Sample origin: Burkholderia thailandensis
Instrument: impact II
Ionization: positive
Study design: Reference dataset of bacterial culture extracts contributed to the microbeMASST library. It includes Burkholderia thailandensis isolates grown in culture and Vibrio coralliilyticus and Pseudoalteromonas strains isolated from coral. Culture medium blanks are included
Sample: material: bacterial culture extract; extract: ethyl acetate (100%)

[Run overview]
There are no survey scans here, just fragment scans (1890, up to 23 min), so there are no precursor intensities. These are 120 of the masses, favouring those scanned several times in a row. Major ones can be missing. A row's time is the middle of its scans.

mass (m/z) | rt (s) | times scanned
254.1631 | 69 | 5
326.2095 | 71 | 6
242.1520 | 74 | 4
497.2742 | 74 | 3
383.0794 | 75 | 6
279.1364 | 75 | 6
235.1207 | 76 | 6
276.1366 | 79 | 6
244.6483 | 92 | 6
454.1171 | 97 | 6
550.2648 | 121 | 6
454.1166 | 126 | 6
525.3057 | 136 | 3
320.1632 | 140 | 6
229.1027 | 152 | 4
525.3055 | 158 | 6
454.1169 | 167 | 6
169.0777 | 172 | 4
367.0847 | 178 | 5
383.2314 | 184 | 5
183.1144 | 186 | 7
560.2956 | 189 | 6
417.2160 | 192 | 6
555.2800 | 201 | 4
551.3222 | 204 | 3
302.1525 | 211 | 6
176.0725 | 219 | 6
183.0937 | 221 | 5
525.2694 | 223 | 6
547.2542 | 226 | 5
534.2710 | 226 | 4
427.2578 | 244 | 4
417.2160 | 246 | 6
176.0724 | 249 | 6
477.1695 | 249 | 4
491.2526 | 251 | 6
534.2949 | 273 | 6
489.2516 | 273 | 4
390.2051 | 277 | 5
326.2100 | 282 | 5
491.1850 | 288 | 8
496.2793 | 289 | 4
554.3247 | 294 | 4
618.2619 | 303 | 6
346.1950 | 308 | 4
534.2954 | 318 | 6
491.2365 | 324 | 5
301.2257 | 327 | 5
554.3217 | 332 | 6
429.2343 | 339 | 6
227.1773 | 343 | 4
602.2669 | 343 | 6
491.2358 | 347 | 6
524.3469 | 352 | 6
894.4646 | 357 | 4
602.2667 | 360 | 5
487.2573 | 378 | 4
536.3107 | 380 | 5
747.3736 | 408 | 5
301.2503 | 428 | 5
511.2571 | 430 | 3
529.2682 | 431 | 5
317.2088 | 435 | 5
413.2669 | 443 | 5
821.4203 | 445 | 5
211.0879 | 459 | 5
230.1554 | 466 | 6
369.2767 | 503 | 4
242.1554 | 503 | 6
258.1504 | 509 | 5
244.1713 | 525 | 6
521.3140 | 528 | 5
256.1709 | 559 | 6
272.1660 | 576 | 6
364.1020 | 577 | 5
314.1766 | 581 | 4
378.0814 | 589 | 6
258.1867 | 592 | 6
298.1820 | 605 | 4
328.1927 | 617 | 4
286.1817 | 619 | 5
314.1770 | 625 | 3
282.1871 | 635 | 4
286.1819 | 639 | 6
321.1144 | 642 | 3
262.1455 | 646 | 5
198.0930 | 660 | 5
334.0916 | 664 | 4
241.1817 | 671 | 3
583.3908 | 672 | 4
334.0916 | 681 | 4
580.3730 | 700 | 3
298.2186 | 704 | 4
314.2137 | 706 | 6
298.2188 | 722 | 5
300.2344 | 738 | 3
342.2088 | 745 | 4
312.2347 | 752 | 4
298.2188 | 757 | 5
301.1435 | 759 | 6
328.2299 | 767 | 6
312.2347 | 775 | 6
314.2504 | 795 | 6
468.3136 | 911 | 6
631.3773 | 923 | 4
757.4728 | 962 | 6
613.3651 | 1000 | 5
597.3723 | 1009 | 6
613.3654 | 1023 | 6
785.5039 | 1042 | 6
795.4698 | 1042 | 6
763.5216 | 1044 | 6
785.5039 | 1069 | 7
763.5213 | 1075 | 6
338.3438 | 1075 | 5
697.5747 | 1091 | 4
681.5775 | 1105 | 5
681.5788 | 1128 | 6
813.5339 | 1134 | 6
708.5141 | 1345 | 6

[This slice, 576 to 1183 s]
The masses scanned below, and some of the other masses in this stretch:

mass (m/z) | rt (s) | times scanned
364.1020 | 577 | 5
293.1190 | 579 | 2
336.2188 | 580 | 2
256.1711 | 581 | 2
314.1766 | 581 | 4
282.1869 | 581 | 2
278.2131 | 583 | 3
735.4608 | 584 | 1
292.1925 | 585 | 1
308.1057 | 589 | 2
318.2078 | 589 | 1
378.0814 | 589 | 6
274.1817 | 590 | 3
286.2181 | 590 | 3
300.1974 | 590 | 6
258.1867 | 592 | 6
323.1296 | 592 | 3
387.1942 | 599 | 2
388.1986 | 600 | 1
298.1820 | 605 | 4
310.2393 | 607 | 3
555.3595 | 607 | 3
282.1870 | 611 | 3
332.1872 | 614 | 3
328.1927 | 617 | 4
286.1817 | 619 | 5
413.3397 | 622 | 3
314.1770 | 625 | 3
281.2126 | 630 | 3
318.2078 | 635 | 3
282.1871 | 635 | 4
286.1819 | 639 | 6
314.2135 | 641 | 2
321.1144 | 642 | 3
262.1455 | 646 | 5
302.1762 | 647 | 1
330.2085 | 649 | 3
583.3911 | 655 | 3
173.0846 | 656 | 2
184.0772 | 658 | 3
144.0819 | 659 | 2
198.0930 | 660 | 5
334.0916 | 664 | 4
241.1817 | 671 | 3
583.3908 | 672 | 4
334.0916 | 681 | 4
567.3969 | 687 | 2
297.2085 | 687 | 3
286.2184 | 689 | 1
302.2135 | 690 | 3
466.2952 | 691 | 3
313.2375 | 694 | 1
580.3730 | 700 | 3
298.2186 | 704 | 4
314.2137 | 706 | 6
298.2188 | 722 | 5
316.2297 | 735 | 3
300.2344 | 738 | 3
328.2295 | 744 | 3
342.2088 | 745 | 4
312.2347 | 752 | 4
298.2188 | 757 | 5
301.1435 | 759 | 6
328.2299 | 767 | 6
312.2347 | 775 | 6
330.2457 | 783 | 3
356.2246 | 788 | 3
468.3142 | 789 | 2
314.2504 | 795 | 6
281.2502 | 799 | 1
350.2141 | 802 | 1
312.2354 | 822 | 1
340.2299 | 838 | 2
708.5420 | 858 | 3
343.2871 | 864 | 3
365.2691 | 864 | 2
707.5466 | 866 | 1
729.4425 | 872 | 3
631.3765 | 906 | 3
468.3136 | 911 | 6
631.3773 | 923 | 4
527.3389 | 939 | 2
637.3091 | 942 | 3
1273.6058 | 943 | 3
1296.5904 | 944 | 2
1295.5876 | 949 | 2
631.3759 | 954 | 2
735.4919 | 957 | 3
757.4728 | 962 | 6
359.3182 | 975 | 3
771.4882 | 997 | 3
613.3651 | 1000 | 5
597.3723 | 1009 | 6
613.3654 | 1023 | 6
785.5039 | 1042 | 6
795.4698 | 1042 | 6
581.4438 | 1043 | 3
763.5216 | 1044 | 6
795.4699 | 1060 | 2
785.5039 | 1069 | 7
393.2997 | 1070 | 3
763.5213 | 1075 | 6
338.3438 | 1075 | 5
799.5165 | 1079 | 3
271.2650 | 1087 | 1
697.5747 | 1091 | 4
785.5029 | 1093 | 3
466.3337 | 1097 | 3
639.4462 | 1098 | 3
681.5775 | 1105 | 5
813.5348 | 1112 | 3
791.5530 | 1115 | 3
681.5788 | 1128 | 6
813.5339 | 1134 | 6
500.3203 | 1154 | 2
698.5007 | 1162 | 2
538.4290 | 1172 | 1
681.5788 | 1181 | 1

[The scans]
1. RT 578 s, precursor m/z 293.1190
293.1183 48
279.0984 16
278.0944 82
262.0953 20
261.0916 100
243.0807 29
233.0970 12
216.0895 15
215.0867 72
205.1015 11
The ion is C19H17O3+. Confidence 1.00.
Peak assignments: 205.1015 C16H13+ (C3H4O3 lost) | 215.0867 C17H11+ (C2H6O3 lost) | 233.0970 C17H13O+ (C2H4O2 lost) | 243.0807 C18H11O+ | 261.0916 C18H13O2+ (CH4O lost) | 278.0944 C18H14O3+• | 293.1183 C19H17O3+ precursor

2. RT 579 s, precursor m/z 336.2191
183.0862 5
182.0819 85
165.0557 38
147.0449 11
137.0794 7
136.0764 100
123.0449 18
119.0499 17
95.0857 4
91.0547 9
Neutral formula C19H29NO4 ([M+H]+); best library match C10:0 N-Acyl Tyrosine, SMILES CCCCCCCCCC(=O)NC(Cc1ccc(O)cc1)C(=O)O.
Peak assignments: 91.0547 C7H7+ benzyl/tropylium | 95.0857 C7H11+ | 119.0499 C8H7O+ | 123.0449 C7H7O2+ | 136.0764 C8H10NO+ tyrosine immonium | 147.0449 C9H7O2+ | 165.0557 C9H9O3+ | 182.0819 C9H12NO3+

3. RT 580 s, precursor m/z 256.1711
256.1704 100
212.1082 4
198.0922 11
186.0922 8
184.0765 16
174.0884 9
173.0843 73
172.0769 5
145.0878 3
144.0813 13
The ion is C17H22NO+. Confidence 1.00. Class: Quinolines and derivatives.
Peak assignments: 144.0813 C10H10N+ | 172.0769 C11H10NO+ (C6H12 lost) | 173.0843 C11H11NO+• | 184.0765 C12H10NO+ (C5H12 lost) | 186.0922 C12H12NO+ (C5H10 lost) | 198.0922 C13H12NO+ (C4H10 lost) | 212.1082 C14H14NO+ (C3H8 lost) | 256.1704 C17H22NO+ precursor

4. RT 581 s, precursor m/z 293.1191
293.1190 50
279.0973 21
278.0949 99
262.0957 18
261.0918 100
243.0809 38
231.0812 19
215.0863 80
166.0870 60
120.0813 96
Losses from the precursor: CH4O to 261.0918. Fragments with one fitting formula: 120.0813 C8H10N+. Possible markers: 120.0813 (phenylalanine immonium).

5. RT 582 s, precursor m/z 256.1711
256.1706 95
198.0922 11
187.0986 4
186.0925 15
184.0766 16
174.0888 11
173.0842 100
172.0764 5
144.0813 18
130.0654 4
The ion is C17H22NO+. Confidence 1.00. Class: Quinolines and derivatives.
Peak assignments: 144.0813 C10H10N+ | 172.0764 C11H10NO+ (C6H12 lost) | 173.0842 C11H11NO+• | 184.0766 C12H10NO+ (C5H12 lost) | 186.0925 C12H12NO+ (C5H10 lost) | 198.0922 C13H12NO+ (C4H10 lost) | 256.1706 C17H22NO+ precursor

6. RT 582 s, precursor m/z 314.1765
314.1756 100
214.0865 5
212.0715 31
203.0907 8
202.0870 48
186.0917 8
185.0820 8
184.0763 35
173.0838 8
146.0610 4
Ranked ion formulas (unconfirmed): C19H24NO3+ 0.75. If C19H24NO3+: assigned product ions: 214.0865 C13H12NO2+, 212.0715 C13H10NO2+, 202.0870 C12H12NO2+, 186.0917 C12H12NO+, 184.0763 C12H10NO+, 146.0610 C9H8NO+. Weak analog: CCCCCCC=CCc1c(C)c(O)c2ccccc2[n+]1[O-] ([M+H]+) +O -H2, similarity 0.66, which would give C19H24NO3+.

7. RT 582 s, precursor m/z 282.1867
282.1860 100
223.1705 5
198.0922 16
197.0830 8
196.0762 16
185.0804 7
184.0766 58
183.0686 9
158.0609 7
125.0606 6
Level 4: C19H24NO+.
Peak assignments: 158.0609 C10H8NO+ | 183.0686 C12H9NO+• | 184.0766 C12H10NO+ (C7H14 lost) | 196.0762 C13H10NO+ (C6H14 lost) | 197.0830 C13H11NO+• | 198.0922 C13H12NO+ (C6H12 lost) | 282.1860 C19H24NO+ precursor

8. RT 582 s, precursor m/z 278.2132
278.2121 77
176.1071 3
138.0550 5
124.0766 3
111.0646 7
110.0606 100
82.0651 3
The ion is C17H28NO2+. Confidence 0.99.
Candidates for C17H27NO2 [M+H]+, with the chance of each: N-(4-hydroxyphenyl)undecanamide, CCCCCCCCCCC(=O)Nc1ccc(O)cc1: 0.15 | something else: 0.85
Peak assignments: 110.0606 C6H8NO+ | 138.0550 C7H8NO2+ | 278.2121 C17H28NO2+ precursor

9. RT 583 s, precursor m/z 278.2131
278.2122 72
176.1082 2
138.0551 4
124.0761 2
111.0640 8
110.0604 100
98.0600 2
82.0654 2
The ion is C17H28NO2+. Confidence 0.99.
Candidates for C17H27NO2 [M+H]+, with the chance of each: N-(4-hydroxyphenyl)undecanamide, CCCCCCCCCCC(=O)Nc1ccc(O)cc1: 0.15 | something else: 0.85
Peak assignments: 110.0604 C6H8NO+ | 278.2122 C17H28NO2+ precursor

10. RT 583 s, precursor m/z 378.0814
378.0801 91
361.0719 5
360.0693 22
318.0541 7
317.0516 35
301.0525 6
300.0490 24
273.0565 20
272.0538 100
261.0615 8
Losses from the precursor: H2O to 360.0693. Ranked ion formulas (unconfirmed): C21H16NO4S+ 0.48.

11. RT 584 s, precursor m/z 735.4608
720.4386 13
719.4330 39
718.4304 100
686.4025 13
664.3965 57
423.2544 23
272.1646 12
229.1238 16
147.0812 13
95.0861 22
Losses from the precursor: NH3 to 718.4304. Fragments with one fitting formula: 95.0861 C7H11+. Ranked ion formulas (unconfirmed): C43H63N2O8+ 0.10.

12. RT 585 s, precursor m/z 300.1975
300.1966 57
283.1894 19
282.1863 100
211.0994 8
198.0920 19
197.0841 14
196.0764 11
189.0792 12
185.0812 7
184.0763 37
Level 4: C19H26NO2+.
Peak assignments: 184.0763 C12H10NO+ | 189.0792 C11H11NO2+• | 197.0841 C13H11NO+• | 198.0920 C13H12NO+ | 282.1863 C19H24NO+ (H2O lost) | 300.1966 C19H26NO2+ precursor

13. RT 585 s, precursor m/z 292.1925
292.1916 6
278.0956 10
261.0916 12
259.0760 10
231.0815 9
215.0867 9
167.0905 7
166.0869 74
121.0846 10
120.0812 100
[M+H]+ of C17H25NO3; best candidate, uncertain: Phe-C8:0, CCCCCCCC(=O)NC(Cc1ccccc1)C(=O)O. Confidence 0.68.
Candidates for C17H25NO3 [M+H]+, with the chance of each: Phe-C8:0, CCCCCCCC(=O)NC(Cc1ccccc1)C(=O)O: 0.68 | something else: 0.32
Peak assignments: 120.0812 C8H10N+ | 166.0869 C9H12NO2+ | 292.1916 C17H26NO3+ precursor

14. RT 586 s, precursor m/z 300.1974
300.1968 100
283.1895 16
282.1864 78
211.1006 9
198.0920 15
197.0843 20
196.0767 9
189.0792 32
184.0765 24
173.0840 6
Formula only (level 4): ion C19H26NO2+; adduct uncertain.
Peak assignments: 184.0765 C12H10NO+ | 189.0792 C11H11NO2+• | 197.0843 C13H11NO+• | 198.0920 C13H12NO+ | 211.1006 C14H13NO+• | 282.1864 C19H24NO+ (H2O lost) | 300.1968 C19H26NO2+ precursor

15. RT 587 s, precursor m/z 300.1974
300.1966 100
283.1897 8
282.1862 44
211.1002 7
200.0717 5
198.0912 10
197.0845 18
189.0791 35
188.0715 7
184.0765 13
The ion is C19H26NO2+. Confidence 1.00.
Peak assignments: 184.0765 C12H10NO+ | 188.0715 C11H10NO2+ | 189.0791 C11H11NO2+• | 197.0845 C13H11NO+• | 198.0912 C13H12NO+ | 200.0717 C12H10NO2+ | 211.1002 C14H13NO+• | 282.1862 C19H24NO+ (H2O lost) | 300.1966 C19H26NO2+ precursor

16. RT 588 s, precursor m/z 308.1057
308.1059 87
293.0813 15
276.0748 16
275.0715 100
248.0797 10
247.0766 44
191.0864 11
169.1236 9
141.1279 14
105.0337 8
Ranked ion formulas (unconfirmed): C15H19NO4P+ 0.39; C16H19ClNO3+ 0.16.

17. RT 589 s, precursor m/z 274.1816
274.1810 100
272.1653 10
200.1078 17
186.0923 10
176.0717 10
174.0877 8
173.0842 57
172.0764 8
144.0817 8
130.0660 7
Likely formula C17H23NO2 ([M+H]+, ion C17H24NO2+). Confidence 0.99.
Candidates for C17H23NO2 [M+H]+, with the chance of each: CCCCCCCc1c(C)c(O)c2ccccc2[n+]1[O-] (in silico): 0.13 | 3-heptyl-1-hydroxy-2-methylquinolin-4-one, CCCCCCCc1c(C)n(O)c2ccccc2c1=O: 0.07 | 2-n-octyl-4-hydroxyquinoline N-oxide, CCCCCCCCc1cc(O)c2ccccc2[n+]1[O-]: 0.06 | something else: 0.74
Peak assignments: 130.0660 C9H8N+ | 144.0817 C10H10N+ | 172.0764 C11H10NO+ | 173.0842 C11H11NO+• | 176.0717 C10H10NO2+ (C7H14 lost) | 186.0923 C12H12NO+ (C5H12O lost) | 200.1078 C13H14NO+ (C4H10O lost) | 274.1810 C17H24NO2+ precursor

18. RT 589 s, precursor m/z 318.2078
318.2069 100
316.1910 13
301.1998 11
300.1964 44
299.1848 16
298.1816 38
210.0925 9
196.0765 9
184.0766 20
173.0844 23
Losses from the precursor: H2O to 300.1964. Ranked ion formulas (unconfirmed): C19H28NO3+ 0.91. If right, neutral C19H27NO3, [M+H]+.

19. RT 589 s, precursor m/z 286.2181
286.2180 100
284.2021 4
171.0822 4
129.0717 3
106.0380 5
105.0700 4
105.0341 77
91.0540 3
Ion formula probably C19H28NO+. Confidence 0.65.
Peak assignments: 91.0540 C7H7+ | 105.0341 C7H5O+ | 105.0700 C8H9+ | 171.0822 C12H11O+ | 286.2180 C19H28NO+ precursor

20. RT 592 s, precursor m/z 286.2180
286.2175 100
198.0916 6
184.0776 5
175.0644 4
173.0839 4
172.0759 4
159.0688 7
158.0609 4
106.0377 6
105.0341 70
Likely formula C19H27NO ([M+H]+, ion C19H28NO+). Confidence 0.83.
Candidates for C19H27NO [M+H]+, with the chance of each: 2-Decyl-1H-quinolin-4-one, CCCCCCCCCCc1cc(=O)c2ccccc2[nH]1: 0.18 | something else: 0.82
Peak assignments: 105.0341 C7H5O+ | 158.0609 C10H8NO+ | 159.0688 C10H9NO+• | 172.0759 C11H10NO+ | 286.2175 C19H28NO+ precursor

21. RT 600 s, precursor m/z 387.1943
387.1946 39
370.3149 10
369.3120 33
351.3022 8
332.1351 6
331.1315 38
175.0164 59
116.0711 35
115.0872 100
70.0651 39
Ion formula probably C21H27N2O5+. This scan alone may not settle the call. Confidence 0.74.
Peak assignments: 70.0651 C4H8N+ | 115.0872 C5H11N2O+ | 116.0711 C5H10NO2+ | 331.1315 C17H19N2O5+ (C4H8 lost) | 387.1946 C21H27N2O5+ precursor

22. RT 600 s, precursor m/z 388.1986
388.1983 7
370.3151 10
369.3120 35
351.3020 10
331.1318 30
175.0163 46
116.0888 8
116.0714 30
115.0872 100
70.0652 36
Ion formula probably C21H27N2O5+. What was isolated is the M+1 isotope of that ion. Confidence 0.68.

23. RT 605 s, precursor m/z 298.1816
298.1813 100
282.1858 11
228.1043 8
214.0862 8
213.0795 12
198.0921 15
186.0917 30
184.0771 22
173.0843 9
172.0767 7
Ranked ion formulas (unconfirmed): C19H24NO2+ 0.85. If right, neutral C19H23NO2, [M+H]+. If C19H24NO2+: peaks explained: 228.1043 C14H14NO2+, 214.0862 C13H12NO2+, 198.0921 C13H12NO+, 186.0917 C12H12NO+, 184.0771 C12H10NO+, 172.0767 C11H10NO+. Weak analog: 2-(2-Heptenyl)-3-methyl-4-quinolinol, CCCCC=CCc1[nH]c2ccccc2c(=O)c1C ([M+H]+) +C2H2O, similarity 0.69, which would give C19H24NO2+.

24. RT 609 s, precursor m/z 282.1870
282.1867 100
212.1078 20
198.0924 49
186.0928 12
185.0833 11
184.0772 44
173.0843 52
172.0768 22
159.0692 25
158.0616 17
Ranked ion formulas (unconfirmed): C19H24NO+ 0.88. If right, neutral C19H23NO, [M+H]+. If C19H24NO+: peaks explained: 212.1078 C14H14NO+, 198.0924 C13H12NO+, 186.0928 C12H12NO+, 184.0772 C12H10NO+, 172.0768 C11H10NO+, 158.0616 C10H8NO+.

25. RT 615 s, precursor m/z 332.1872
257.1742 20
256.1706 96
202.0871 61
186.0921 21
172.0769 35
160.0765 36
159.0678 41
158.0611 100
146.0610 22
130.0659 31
Ion formula probably C19H26NO4+. This ion alone may not settle the call. Confidence 0.73.
Peak assignments: 130.0659 C9H8N+ | 146.0610 C9H8NO+ | 158.0611 C10H8NO+ | 159.0678 C10H9NO+• | 160.0765 C10H10NO+ | 172.0769 C11H10NO+ | 186.0921 C12H12NO+ | 202.0871 C12H12NO2+ | 256.1706 C17H22NO+ (C2H4O3 lost)

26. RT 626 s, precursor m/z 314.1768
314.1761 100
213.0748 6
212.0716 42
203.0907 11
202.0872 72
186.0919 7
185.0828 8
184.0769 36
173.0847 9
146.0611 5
Ranked ion formulas (unconfirmed): C19H24NO3+ 0.71. If C19H24NO3+: fragments: 212.0716 C13H10NO2+, 202.0872 C12H12NO2+, 186.0919 C12H12NO+, 184.0769 C12H10NO+, 146.0611 C9H8NO+. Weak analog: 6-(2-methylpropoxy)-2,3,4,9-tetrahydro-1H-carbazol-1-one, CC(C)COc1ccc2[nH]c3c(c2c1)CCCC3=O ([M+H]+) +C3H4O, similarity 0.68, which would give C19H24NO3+.

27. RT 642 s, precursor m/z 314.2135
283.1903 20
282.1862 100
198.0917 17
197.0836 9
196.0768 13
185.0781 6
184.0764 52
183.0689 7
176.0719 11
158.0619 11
Losses from the precursor: CH4O to 282.1862. Ranked ion formulas (unconfirmed): C20H28NO2+ 0.86. If right, neutral C20H27NO2, [M+H]+. If C20H28NO2+: assigned ions: 282.1862 C19H24NO+, 198.0917 C13H12NO+, 184.0764 C12H10NO+, 176.0719 C10H10NO2+, 158.0619 C10H8NO+.

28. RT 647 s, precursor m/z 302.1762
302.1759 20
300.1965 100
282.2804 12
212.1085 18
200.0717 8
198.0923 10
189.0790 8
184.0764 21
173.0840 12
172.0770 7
Ion formula probably C18H24NO3+. This scan alone may not settle the call.

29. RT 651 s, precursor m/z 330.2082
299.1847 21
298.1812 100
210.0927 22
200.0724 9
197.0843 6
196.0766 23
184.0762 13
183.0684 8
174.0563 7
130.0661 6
Ion formula probably C20H28NO3+. Confidence 0.70.
Candidates for C20H27NO3 [M+H]+, with the chance of each: CCCCCCCCCc1[nH]c2ccccc2c(=O)c1C(=O)OC (in silico): 0.07 | CCCCCCCCCC(=O)c1c(C(=O)OC)[nH]c2ccccc12 (in silico): 0.05 | something else: 0.88
Peak assignments: 130.0661 C9H8N+ | 174.0563 C10H8NO2+ | 184.0762 C12H10NO+ | 200.0724 C12H10NO2+ | 298.1812 C19H24NO2+ (CH4O lost)

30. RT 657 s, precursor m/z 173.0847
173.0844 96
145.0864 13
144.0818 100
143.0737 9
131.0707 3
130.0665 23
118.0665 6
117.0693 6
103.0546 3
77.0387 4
Fragments with one fitting formula: 144.0818 C10H10N+, 130.0665 C9H8N+, 118.0665 C8H8N+. Possible markers: 130.0665 (indole methylene).

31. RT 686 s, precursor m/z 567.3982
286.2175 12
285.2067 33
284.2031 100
Ion formula probably C38H51N2O2+. Confidence 0.81.
Peak assignments: 284.2031 C19H26NO+ | 286.2175 C19H28NO+

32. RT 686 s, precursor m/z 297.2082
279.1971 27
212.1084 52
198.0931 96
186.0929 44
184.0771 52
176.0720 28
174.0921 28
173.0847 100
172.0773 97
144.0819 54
Losses from the precursor: H2O to 279.1971. Fragments with one fitting formula: 144.0819 C10H10N+.

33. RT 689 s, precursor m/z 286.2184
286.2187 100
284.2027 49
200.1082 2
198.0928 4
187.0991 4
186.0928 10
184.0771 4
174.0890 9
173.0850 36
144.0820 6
Likely HMNQ, CCCCCCCCCc1[nH]c2ccccc2c(=O)c1C (C19H27NO, [M+H]+).

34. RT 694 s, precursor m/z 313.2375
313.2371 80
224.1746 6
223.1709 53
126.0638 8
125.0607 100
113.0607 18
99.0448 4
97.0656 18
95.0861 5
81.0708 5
Ion formula probably C18H33O4+. This spectrum alone may not be enough to confirm it. Confidence 0.59.
Peak assignments: 81.0708 C6H9+ | 95.0861 C7H11+ | 97.0656 C6H9O+ | 113.0607 C6H9O2+ | 125.0607 C7H9O2+ | 223.1709 C14H23O2+ (C4H10O2 lost) | 313.2371 C18H33O4+ precursor

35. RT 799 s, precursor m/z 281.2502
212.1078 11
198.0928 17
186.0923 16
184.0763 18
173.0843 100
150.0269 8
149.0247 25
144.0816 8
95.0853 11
Ion formula probably C18H33O2+. This spectrum alone may not be enough to confirm it. Much of the strong signal is not assigned to this ion.

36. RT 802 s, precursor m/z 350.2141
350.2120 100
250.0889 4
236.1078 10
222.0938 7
Likely formula C23H27NO2 ([M+H]+, ion C23H28NO2+). Confidence 0.70.
Candidates for C23H27NO2 [M+H]+, with the chance of each: Cc1cc2c([nH]c3ccccc32)c2c1OC(C)(C)C1CCC(C)(O)CC21: 0.12 | Murrayazolinine, Cc1cc2c([nH]c3ccccc32)c2c1OC1(C)CCC(C(C)(C)O)C2C1: 0.05 | CC12CCC3c4ccc(O)c(-c5ccncc5)c4CCC3C1CCC2O: 0.04 | something else: 0.79
Peak assignments: 222.0938 C15H12NO+ | 236.1078 C16H14NO+ | 250.0889 C16H12NO2+ | 350.2120 C23H28NO2+ precursor

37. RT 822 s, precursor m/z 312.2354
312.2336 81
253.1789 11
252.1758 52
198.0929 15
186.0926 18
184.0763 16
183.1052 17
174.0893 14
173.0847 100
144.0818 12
Tentatively CCCCCCCCC=CCc1[nH]c2ccccc2c(=O)c1C or a related isomer (C21H29NO, [M+H]+). Confidence 0.54.
Peak assignments: 144.0818 C10H10N+ | 173.0847 C11H11NO+• | 183.1052 C13H13N+• | 184.0763 C12H10NO+ | 186.0926 C12H12NO+ | 198.0929 C13H12NO+ | 252.1758 C18H22N+ (C3H8O lost) | 312.2336 C21H30NO+ precursor

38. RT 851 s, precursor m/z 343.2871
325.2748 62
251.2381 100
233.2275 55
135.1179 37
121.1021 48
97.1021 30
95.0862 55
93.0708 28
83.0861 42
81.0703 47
[M+H]+ of MG 17:1, C20H38O4. Confidence 0.98.
Peak assignments: 81.0703 C6H9+ | 83.0861 C6H11+ | 93.0708 C7H9+ | 95.0862 C7H11+ | 97.1021 C7H13+ | 121.1021 C9H13+ | 135.1179 C10H15+ | 233.2275 C17H29+ | 251.2381 C17H31O+ (C3H8O3 lost) | 325.2748 C20H37O3+ (H2O lost)

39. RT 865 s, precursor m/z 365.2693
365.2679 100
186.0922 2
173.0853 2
This mass peaks at the same time as that of scan 38, and together they fit one molecule, C20H38O4, as [M+H]+ there and [M+Na]+ here. That would make the ion C20H38NaO4+.

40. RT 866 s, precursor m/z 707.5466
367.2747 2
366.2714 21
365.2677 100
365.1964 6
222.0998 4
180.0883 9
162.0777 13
This mass peaks at the same time as that of scan 38, and together they fit one molecule, C20H38O4, as [M+H]+ there and [2M+Na]+ here. The ion is then C40H76NaO8+.

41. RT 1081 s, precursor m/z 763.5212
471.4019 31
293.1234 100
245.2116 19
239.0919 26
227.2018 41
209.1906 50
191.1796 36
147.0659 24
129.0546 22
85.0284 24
Tentatively CCCCCCCCCCCC(CC(=O)O)OC(=O)CC(CCCCCCCCCCC)OC1OC(C)C(O)C(O)C1OC1OC(C)C(O)C(O)C1O or a related isomer (C40H74O13, [M+H]+). Confidence 0.55.
Peak assignments: 85.0284 C4H5O2+ | 129.0546 C6H9O3+ | 147.0659 C6H11O4+ | 191.1796 C14H23+ | 209.1906 C14H25O+ | 227.2018 C14H27O2+ | 239.0919 C12H15O5+ | 245.2116 C14H29O3+ | 293.1234 C12H21O8+

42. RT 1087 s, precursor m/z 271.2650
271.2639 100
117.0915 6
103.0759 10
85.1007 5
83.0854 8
Tentatively Ethyl pentadecanoate, CCCCCCCCCCCCCCC(=O)OCC or a related isomer (C17H34O2, [M+H]+). Confidence 0.51. Class: Fatty Acyls.
Candidates for C17H34O2 [M+H]+, with the chance of each: Ethyl pentadecanoate, CCCCCCCCCCCCCCC(=O)OCC: 0.41 | Methyl hexadecanoate, CCCCCCCCCCCCCCCC(=O)OC: 0.27 | something else: 0.32
Peak assignments: 83.0854 C6H11+ | 85.1007 C6H13+ | 103.0759 C5H11O2+ | 117.0915 C6H13O2+ | 271.2639 C17H35O2+ precursor

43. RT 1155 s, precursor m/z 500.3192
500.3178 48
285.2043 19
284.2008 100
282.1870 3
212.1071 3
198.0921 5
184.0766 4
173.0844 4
Ranked ion formulas (unconfirmed): C25H46N3O5S+ 0.10.

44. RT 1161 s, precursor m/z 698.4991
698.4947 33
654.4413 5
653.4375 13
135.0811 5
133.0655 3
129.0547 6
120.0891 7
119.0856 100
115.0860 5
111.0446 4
Losses from the precursor: C2H7N to 653.4375. Fragments with one fitting formula: 119.0856 C9H11+, 115.0860 C5H11N2O+.

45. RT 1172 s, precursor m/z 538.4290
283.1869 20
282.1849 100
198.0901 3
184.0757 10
Ion formula probably C35H56NO3+. Confidence 0.78.
Peak assignments: 184.0757 C12H10NO+ | 282.1849 C19H24NO+

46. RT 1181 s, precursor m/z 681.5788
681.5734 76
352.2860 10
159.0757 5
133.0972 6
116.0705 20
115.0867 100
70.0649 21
Fragments with one fitting formula: 133.0972 C5H13N2O2+, 116.0705 C5H10NO2+, 115.0867 C5H11N2O+, 70.0649 C4H8N+. Possible markers: 70.0649 (proline immonium).

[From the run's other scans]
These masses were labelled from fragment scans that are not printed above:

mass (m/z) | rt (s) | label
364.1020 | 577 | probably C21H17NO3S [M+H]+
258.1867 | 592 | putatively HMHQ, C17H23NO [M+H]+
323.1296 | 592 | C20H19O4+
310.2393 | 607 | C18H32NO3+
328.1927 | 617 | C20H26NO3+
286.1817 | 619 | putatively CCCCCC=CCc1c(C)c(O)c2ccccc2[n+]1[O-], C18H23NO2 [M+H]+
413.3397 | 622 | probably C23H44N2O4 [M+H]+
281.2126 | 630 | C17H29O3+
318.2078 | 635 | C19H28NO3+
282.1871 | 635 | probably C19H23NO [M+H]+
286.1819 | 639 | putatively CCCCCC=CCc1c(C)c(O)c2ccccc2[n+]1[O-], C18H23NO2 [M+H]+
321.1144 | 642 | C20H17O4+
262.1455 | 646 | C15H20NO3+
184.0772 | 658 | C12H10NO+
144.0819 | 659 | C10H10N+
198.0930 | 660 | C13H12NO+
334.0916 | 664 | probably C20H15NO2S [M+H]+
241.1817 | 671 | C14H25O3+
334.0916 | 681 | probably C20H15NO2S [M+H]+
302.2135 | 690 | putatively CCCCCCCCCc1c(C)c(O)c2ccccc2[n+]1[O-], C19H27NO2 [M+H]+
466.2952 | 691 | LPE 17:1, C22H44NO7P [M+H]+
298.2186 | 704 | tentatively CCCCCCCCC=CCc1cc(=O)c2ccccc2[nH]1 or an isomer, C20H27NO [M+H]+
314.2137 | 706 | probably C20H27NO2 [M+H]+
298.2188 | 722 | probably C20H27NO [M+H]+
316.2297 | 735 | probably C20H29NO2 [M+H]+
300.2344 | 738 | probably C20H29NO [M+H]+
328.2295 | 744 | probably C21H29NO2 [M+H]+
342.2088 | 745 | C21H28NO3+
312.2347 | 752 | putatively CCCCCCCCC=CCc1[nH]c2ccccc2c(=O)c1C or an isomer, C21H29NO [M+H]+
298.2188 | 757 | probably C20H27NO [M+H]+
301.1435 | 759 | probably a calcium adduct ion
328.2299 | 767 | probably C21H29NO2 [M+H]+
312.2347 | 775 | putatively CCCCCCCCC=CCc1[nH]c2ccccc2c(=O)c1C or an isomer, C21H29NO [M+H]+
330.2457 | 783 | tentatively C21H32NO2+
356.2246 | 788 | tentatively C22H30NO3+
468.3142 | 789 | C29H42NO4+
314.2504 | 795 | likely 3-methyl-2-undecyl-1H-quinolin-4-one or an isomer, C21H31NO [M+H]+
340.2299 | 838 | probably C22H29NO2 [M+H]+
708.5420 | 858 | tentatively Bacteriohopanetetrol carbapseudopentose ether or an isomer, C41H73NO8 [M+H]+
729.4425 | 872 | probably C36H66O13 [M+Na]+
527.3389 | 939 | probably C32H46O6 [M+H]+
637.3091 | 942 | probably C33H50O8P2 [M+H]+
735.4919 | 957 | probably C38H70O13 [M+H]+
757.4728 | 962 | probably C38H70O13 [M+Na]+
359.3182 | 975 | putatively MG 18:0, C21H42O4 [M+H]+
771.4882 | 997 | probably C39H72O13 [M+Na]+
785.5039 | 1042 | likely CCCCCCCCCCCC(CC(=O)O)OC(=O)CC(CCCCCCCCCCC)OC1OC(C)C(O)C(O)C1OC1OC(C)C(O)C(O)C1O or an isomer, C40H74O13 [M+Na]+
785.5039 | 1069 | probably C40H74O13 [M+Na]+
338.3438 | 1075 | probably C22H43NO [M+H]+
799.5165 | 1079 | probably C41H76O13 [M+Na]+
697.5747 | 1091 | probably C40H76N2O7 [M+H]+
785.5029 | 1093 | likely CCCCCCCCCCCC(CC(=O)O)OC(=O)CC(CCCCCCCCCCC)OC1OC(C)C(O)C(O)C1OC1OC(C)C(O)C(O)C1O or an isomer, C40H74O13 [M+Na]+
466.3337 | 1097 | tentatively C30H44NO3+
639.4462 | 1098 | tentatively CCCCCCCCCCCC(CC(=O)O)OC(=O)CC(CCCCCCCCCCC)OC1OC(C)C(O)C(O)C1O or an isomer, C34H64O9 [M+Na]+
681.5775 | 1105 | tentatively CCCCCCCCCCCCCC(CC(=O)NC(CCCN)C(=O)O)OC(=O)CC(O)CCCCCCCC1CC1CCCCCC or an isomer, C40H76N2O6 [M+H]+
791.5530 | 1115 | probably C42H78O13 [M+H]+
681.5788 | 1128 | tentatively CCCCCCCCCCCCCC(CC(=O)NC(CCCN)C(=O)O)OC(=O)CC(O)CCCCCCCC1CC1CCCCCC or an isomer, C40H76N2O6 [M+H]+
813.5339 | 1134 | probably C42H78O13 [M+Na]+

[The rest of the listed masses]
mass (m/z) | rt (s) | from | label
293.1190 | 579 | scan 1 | C19H17O3+
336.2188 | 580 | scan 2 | putatively C10:0 N-Acyl Tyrosine, C19H29NO4 [M+H]+
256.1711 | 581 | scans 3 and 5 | C17H22NO+
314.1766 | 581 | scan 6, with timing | probably [M+Na]+ of the molecule that gives 292.1925 (tentatively Phe-C8:0)
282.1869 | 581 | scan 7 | C19H24NO+
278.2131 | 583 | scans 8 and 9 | C17H28NO2+
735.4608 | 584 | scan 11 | unknown
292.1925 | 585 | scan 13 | tentatively Phe-C8:0, C17H25NO3 [M+H]+
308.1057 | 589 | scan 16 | unknown
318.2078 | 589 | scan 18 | unknown
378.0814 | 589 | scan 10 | unknown
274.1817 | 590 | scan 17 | probably C17H23NO2 [M+H]+
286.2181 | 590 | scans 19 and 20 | probably C19H27NO [M+H]+
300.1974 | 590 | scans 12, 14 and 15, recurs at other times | C19H26NO2+ (perhaps background, or a peak's tail)
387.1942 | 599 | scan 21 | tentatively C21H27N2O5+
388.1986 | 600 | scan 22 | perhaps an isotope peak of C21H27N2O5+
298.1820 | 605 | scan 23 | unknown
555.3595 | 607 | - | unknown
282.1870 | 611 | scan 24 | unknown
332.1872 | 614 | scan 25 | tentatively C19H26NO4+
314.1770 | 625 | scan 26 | unknown
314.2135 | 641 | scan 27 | unknown
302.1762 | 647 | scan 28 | tentatively C18H24NO3+
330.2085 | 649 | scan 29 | tentatively C20H28NO3+
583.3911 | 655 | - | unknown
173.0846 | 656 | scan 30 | unknown
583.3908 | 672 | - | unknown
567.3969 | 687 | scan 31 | tentatively C38H51N2O2+
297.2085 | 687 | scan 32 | unknown
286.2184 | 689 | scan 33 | likely HMNQ, C19H27NO [M+H]+
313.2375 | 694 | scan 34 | tentatively C18H33O4+
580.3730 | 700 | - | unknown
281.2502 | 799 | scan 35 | tentatively C18H33O2+ (the spectrum may be mixed)
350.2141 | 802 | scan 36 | probably C23H27NO2 [M+H]+
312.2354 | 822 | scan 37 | tentatively CCCCCCCCC=CCc1[nH]c2ccccc2c(=O)c1C or an isomer, C21H29NO [M+H]+
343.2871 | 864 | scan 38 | MG 17:1, C20H38O4 [M+H]+
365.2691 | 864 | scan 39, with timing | probably [M+Na]+ of the molecule that gives 343.2871 (MG 17:1)
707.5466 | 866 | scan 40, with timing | probably [2M+Na]+ of the molecule that gives 343.2871 (MG 17:1)
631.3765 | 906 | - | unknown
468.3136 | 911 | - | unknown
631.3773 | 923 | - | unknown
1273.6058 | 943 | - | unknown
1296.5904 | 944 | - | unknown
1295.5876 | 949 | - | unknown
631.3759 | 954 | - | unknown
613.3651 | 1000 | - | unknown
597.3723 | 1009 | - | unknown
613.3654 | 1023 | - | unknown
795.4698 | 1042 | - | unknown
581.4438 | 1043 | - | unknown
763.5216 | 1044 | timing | probably [M+H]+ of the molecule that gives 785.5039 (C40H74O13)
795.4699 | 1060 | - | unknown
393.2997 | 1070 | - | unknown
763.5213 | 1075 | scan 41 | tentatively CCCCCCCCCCCC(CC(=O)O)OC(=O)CC(CCCCCCCCCCC)OC1OC(C)C(O)C(O)C1OC1OC(C)C(O)C(O)C1O or an isomer, C40H74O13 [M+H]+
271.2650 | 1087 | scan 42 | tentatively Ethyl pentadecanoate or an isomer, C17H34O2 [M+H]+
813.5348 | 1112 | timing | probably [M+Na]+ of the molecule that gives 791.5530 (C42H78O13)
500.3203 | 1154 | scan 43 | unknown
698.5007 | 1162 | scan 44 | unknown
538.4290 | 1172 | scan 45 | tentatively C35H56NO3+
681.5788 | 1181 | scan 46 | unknown

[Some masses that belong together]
- At 585 s, 2 masses probably come from one molecule, tentatively Phe-C8:0 (C17H25NO3): 292.1925 [M+H]+ and 314.1766 [M+Na]+.
- At 864 s, 3 masses probably come from one molecule, MG 17:1 (C20H38O4): 343.2871 [M+H]+, 365.2691 [M+Na]+ and 707.5466 [2M+Na]+.
- At 1042 s, 2 masses probably come from one molecule, likely CCCCCCCCCCCC(CC(=O)O)OC(=O)CC(CCCCCCCCCCC)OC1OC(C)C(O)C(O)C1OC1OC(C)C(O)C(O)C1O or an isomer (C40H74O13): 785.5039 [M+Na]+ and 763.5216 [M+H]+.
- At 1115 s, 2 masses probably come from one molecule, C42H78O13: 791.5530 [M+H]+ and 813.5348 [M+Na]+.